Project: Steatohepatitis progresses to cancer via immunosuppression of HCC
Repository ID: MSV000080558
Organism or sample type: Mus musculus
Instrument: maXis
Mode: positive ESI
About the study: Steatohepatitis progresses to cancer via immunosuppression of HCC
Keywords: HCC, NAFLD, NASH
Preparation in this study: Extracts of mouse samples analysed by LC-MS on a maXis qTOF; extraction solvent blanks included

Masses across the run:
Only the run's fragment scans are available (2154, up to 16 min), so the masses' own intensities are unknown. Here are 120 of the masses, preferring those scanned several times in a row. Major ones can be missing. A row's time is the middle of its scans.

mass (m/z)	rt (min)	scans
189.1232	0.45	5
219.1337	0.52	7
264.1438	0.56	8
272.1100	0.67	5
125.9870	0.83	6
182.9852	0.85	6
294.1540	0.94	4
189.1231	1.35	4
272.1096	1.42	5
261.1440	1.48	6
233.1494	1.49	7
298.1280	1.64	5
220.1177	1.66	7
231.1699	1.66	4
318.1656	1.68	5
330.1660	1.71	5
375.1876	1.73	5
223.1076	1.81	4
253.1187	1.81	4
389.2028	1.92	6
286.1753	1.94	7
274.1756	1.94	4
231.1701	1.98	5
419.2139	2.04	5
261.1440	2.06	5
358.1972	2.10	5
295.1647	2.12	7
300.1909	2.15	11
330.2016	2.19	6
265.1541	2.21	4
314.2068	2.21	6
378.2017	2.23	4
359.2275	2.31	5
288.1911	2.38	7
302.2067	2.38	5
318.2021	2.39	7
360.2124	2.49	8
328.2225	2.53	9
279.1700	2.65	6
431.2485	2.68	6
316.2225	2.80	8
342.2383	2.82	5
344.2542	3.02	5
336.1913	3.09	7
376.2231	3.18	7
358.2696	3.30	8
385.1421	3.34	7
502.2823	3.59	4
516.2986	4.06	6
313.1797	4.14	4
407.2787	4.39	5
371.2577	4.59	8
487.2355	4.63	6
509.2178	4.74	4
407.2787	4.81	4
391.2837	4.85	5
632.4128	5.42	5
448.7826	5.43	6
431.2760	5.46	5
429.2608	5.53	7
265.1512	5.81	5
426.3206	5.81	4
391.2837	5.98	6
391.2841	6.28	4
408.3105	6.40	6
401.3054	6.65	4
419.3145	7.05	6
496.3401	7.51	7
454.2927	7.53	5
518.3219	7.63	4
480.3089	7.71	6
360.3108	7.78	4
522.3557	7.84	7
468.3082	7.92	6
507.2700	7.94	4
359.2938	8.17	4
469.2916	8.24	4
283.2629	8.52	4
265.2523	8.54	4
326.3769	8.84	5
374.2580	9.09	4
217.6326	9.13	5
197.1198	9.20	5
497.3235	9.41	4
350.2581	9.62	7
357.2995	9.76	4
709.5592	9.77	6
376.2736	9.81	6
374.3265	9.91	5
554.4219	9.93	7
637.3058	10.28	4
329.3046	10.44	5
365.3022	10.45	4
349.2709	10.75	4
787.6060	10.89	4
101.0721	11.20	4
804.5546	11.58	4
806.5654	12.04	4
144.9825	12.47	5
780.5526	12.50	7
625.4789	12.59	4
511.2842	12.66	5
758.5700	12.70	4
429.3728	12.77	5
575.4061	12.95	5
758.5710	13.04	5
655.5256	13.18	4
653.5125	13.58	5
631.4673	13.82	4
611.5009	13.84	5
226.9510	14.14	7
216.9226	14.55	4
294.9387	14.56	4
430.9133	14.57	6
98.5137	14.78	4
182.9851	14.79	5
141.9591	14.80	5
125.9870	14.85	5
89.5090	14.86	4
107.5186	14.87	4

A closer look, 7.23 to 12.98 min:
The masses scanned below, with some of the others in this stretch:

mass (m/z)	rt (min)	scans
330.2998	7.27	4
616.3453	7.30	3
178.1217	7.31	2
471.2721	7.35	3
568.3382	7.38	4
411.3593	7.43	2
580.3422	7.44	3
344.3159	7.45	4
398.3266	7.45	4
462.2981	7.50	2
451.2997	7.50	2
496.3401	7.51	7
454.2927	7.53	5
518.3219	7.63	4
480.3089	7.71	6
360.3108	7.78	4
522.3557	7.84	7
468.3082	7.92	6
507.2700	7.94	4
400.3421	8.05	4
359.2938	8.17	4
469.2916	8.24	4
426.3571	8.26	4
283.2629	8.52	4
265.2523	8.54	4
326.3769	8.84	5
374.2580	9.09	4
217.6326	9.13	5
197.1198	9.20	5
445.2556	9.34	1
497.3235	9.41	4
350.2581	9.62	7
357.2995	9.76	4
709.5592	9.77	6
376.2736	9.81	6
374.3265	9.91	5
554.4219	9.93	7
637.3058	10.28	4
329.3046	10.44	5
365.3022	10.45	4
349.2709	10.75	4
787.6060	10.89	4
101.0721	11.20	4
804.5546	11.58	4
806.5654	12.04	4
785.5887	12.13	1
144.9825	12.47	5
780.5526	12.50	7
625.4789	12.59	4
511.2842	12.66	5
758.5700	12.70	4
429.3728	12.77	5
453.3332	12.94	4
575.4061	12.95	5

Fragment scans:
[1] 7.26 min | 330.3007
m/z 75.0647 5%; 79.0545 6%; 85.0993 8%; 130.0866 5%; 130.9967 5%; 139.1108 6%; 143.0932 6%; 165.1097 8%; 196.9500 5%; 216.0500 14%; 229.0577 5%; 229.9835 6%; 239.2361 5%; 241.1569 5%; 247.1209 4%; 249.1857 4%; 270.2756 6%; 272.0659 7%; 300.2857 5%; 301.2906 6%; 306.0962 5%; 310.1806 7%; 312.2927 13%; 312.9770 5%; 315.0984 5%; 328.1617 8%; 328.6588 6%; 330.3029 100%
Ion formula probably C19H40NO3+. A better scan would help confirm this.

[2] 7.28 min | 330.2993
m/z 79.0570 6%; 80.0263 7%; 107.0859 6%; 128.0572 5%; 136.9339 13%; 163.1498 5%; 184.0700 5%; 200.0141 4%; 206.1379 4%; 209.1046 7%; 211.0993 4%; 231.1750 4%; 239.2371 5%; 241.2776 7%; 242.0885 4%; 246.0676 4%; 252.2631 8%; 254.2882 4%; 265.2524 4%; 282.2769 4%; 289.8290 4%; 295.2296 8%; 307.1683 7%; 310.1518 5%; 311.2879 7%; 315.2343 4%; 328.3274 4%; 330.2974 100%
Precursor loses C3H9NO2 to 239.2371. By mass alone: 107.0859 C8H11+.

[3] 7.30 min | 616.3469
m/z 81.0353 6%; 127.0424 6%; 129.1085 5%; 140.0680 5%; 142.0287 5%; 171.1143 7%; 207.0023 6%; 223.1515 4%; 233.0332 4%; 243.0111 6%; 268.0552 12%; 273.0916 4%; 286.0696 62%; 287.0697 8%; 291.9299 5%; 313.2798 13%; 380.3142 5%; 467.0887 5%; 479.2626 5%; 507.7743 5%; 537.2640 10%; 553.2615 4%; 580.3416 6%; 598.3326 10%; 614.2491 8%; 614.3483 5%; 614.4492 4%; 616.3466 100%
Likely formula C27H54NO12P ([M+H]+, ion C27H55NO12P+). (p = 0.75). Class: Glycerophospholipids. A better scan would help confirm this.
Candidates for C27H54NO12P [M+H]+, with the chance of each:
CCCCCCCCCCCCCCCC(=O)OCC(O)COP(=O)(O)OCCNCC1(O)OCC(O)C(O)C1O 0.28
CCCCCCCCCCCCCCCC(=O)OC(CO)COP(=O)(O)OCCNCC1(O)OCC(O)C(O)C1O 0.09
something else 0.63

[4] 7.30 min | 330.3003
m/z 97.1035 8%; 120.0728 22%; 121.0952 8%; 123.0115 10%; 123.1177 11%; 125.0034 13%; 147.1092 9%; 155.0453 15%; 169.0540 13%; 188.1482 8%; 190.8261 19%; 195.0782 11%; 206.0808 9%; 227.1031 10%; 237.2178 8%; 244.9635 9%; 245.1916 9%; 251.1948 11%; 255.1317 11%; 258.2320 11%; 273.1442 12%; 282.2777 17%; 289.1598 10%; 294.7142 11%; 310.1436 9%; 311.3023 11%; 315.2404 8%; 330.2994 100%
Ion formula probably C19H40NO3+. A better scan would help confirm this. Some main peaks are unassigned, so the spectrum may be mixed.

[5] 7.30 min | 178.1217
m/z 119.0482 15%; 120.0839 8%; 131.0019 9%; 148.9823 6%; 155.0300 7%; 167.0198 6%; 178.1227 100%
Ion formula probably C11H16NO+. A better scan would help confirm this.

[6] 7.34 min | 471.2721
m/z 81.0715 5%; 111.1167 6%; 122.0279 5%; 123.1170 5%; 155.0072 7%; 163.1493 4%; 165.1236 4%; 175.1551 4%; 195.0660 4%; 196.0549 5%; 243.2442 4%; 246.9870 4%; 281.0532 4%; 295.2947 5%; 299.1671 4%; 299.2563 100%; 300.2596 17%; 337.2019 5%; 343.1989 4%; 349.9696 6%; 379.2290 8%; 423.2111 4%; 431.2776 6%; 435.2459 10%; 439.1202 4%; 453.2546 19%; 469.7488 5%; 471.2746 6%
Fragments: 337.2019 C19H29O5+, 123.1170 C9H15+, 111.1167 C8H15+. Ion formula probably C21H44O9P+.

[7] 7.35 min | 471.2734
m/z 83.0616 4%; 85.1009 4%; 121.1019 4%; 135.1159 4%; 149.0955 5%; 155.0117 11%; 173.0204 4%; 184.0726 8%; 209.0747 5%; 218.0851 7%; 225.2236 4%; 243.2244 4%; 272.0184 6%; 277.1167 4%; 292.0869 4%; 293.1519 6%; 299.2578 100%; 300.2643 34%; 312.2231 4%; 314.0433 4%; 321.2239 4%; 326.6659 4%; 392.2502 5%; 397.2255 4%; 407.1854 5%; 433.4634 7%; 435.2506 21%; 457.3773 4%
Tentatively the lipid LPG 15:0 (C21H43O9P, [M+H]+). A better scan would help confirm this. (p = 0.69)

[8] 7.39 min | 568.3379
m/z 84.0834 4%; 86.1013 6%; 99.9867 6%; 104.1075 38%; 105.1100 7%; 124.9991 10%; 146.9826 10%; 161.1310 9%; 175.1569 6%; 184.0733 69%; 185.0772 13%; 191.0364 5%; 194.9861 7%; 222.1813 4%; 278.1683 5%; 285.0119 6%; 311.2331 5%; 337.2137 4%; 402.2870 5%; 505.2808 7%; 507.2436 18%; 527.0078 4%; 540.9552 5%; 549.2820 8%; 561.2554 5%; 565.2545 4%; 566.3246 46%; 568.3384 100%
Likely formula C30H50NO7P ([M+H]+, ion C30H51NO7P+).

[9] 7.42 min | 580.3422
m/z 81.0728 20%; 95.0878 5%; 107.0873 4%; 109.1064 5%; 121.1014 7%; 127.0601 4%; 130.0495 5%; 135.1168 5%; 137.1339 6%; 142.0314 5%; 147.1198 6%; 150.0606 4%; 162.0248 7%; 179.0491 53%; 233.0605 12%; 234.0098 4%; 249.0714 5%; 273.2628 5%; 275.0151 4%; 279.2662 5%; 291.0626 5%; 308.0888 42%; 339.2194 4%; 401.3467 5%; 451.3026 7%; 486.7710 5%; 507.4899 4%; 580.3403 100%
[M+H]+ of C30H49N3O6S; a weak lead is CC(C)=CCCC(C)=CCCC(C)=CCCC(C)=CCNC(CCC(=O)NC(CS)C(=O)NCC(=O)O)C(=O)O or something close to it. (p = 0.68)

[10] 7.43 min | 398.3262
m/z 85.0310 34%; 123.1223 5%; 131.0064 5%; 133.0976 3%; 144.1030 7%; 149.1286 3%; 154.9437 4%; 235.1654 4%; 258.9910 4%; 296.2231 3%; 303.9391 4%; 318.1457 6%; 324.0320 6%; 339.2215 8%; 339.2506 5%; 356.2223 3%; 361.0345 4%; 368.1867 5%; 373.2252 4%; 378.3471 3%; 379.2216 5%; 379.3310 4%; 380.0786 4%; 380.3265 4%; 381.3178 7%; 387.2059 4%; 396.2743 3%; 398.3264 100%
Ion formula probably C23H44NO4+.

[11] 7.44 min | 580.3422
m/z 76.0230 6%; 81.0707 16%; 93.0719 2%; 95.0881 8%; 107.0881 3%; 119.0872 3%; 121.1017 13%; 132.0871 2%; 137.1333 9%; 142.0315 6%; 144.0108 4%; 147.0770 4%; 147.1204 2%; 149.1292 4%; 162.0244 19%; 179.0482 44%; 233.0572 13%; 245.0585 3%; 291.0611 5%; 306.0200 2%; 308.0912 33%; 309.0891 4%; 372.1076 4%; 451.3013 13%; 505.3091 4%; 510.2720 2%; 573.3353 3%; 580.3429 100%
Fragments: 451.3013 C25H43N2O3S+, 308.0912 C10H18N3O6S+, 233.0572 C11H9N2O4+, 81.0707 C6H9+. [M+H]+ of C30H49N3O6S; a weak lead is CC(C)=CCCC(C)=CCCC(C)=CCCC(C)=CCSCC(NC(=O)CCC(N)C(=O)O)C(=O)NCC(=O)O or something close to it. (p = 0.62) Class: Carboxylic acids and derivatives.

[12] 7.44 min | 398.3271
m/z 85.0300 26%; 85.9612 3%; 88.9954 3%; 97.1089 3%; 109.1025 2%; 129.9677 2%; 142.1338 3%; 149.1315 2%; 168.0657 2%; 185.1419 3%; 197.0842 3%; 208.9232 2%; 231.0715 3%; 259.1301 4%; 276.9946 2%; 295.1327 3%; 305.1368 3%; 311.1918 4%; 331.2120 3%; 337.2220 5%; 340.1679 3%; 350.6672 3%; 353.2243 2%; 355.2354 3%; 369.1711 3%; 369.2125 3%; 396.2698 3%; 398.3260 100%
Composition C23H44NO4+; not identified further. A better scan would help confirm this.

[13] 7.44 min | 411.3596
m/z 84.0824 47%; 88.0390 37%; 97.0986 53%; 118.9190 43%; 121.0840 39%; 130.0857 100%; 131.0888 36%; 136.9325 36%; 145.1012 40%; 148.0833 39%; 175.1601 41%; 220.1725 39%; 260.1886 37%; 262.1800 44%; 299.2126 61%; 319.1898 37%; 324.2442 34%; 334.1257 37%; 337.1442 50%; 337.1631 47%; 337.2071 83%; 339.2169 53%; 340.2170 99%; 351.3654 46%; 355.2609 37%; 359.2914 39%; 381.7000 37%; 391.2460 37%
By mass alone: 145.1012 C11H13+, 88.0390 C3H6NO2+.

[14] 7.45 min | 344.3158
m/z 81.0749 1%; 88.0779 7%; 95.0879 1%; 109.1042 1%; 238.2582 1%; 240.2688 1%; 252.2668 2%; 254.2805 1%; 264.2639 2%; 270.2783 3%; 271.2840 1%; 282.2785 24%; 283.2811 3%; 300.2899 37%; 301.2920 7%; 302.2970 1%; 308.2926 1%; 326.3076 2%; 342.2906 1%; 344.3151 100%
Composition C20H42NO3+; not identified further. A better scan would help confirm this.

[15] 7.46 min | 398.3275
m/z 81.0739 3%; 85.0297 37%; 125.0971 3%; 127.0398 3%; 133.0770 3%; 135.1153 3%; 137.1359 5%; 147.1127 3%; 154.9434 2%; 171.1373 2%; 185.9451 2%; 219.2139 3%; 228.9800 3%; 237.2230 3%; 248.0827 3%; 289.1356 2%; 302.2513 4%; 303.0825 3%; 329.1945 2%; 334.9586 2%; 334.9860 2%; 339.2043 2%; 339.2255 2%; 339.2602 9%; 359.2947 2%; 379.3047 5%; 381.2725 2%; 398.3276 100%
Composition C23H44NO4+; not identified further. A better scan would help confirm this.

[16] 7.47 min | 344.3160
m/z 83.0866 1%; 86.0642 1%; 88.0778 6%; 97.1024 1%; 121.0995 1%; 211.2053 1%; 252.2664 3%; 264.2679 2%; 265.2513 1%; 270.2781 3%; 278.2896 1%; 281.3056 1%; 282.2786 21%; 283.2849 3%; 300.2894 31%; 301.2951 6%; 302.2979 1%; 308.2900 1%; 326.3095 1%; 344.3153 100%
Composition C20H42NO3+; not identified further. A better scan would help confirm this.

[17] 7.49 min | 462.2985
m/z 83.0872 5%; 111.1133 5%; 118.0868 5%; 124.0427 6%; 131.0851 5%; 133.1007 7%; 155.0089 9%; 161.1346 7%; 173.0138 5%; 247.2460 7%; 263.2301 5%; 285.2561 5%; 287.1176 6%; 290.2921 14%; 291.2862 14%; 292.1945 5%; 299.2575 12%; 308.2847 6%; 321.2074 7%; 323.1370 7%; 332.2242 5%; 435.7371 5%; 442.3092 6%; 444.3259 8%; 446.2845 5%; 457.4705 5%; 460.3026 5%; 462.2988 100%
Ion formula probably C23H45NO6P+. A better scan would help confirm this.

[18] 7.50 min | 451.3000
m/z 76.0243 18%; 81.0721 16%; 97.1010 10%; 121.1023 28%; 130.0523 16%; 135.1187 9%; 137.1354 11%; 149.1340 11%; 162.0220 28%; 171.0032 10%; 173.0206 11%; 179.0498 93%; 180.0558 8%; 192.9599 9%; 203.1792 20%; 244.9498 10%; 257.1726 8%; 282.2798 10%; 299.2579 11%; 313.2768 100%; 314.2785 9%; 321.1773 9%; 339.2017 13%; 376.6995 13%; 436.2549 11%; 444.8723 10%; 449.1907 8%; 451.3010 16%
Ion formula probably C25H43N2O3S+. A better scan would help confirm this. (p = 0.80).
Candidates for C25H42N2O3S [M+H]+, with the chance of each:
S-[(2E,6E,10E)-geranylgeranyl]-cysteinylglycine, CC(C)=CCCC(C)=CCCC(C)=CCCC(C)=CCSCC(N)C(=O)NCC(=O)O 0.27
something else 0.73

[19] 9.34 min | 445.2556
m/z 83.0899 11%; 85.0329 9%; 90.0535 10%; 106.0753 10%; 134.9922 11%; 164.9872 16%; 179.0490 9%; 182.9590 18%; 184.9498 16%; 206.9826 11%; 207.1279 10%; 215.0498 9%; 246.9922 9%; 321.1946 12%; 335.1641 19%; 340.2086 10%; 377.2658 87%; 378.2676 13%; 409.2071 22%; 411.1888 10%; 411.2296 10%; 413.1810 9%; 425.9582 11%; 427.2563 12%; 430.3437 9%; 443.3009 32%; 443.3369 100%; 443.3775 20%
Ion formula probably C24H38NaO6+. Some main peaks are unassigned, so the spectrum may be mixed.

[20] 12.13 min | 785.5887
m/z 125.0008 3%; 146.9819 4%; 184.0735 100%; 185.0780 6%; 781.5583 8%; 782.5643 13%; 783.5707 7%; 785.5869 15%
Ion formula probably C44H83NO8P+. The selected precursor is its M+1 isotope peak. (p = 0.57)

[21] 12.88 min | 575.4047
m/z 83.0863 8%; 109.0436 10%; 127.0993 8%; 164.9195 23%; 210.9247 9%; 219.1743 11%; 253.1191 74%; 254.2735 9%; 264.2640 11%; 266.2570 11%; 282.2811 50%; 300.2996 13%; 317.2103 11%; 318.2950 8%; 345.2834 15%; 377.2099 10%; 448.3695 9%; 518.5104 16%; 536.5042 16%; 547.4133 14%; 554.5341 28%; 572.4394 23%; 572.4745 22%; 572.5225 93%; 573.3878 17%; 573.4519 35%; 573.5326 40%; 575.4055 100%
Precursor loses CO to 547.4133. By mass alone: 83.0863 C6H11+.

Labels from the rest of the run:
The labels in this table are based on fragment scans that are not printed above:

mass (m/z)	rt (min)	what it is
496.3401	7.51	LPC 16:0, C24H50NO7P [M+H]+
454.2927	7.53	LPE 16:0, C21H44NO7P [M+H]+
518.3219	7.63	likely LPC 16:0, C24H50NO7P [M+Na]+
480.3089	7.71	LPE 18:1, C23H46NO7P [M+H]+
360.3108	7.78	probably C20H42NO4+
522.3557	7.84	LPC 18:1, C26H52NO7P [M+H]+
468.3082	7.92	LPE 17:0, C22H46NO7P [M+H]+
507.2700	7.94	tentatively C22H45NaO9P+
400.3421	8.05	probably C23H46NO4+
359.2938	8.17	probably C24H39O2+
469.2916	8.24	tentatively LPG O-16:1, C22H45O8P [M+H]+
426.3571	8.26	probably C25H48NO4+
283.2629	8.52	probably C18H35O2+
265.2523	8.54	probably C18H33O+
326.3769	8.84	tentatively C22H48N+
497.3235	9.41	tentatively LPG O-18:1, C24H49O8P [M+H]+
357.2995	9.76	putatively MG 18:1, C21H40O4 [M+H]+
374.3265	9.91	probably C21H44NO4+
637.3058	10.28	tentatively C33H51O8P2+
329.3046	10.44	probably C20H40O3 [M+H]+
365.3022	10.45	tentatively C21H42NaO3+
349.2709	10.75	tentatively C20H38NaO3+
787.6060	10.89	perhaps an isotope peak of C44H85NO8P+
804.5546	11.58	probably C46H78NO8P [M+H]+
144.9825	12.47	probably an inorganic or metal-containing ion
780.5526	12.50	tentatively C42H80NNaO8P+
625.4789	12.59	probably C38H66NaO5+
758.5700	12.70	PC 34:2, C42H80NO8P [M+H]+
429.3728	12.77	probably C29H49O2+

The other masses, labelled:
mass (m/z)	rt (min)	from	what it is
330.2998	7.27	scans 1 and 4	tentatively C19H40NO3+
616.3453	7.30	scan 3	probably C27H54NO12P [M+H]+
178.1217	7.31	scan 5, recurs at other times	tentatively C11H16NO+ (perhaps background, or a peak's tail)
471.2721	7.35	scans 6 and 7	tentatively LPG 15:0, C21H43O9P [M+H]+
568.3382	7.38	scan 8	probably C30H50NO7P [M+H]+
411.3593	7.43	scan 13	no label
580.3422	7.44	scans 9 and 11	tentatively CC(C)=CCCC(C)=CCCC(C)=CCCC(C)=CCNC(CCC(=O)NC(CS)C(=O)NCC(=O)O)C(=O)O or an isomer, C30H49N3O6S [M+H]+
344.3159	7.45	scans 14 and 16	probably C20H42NO3+
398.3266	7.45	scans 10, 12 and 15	tentatively C23H44NO4+
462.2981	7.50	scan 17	tentatively C23H45NO6P+
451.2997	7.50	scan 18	tentatively C25H43N2O3S+
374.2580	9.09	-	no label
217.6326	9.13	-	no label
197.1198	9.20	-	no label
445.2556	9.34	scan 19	tentatively C24H38NaO6+ (the spectrum may be mixed)
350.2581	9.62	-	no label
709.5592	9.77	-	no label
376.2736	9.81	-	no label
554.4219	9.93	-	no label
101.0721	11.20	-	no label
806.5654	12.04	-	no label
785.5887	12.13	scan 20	perhaps an isotope peak of C44H83NO8P+
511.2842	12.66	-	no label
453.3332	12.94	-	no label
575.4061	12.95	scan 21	no label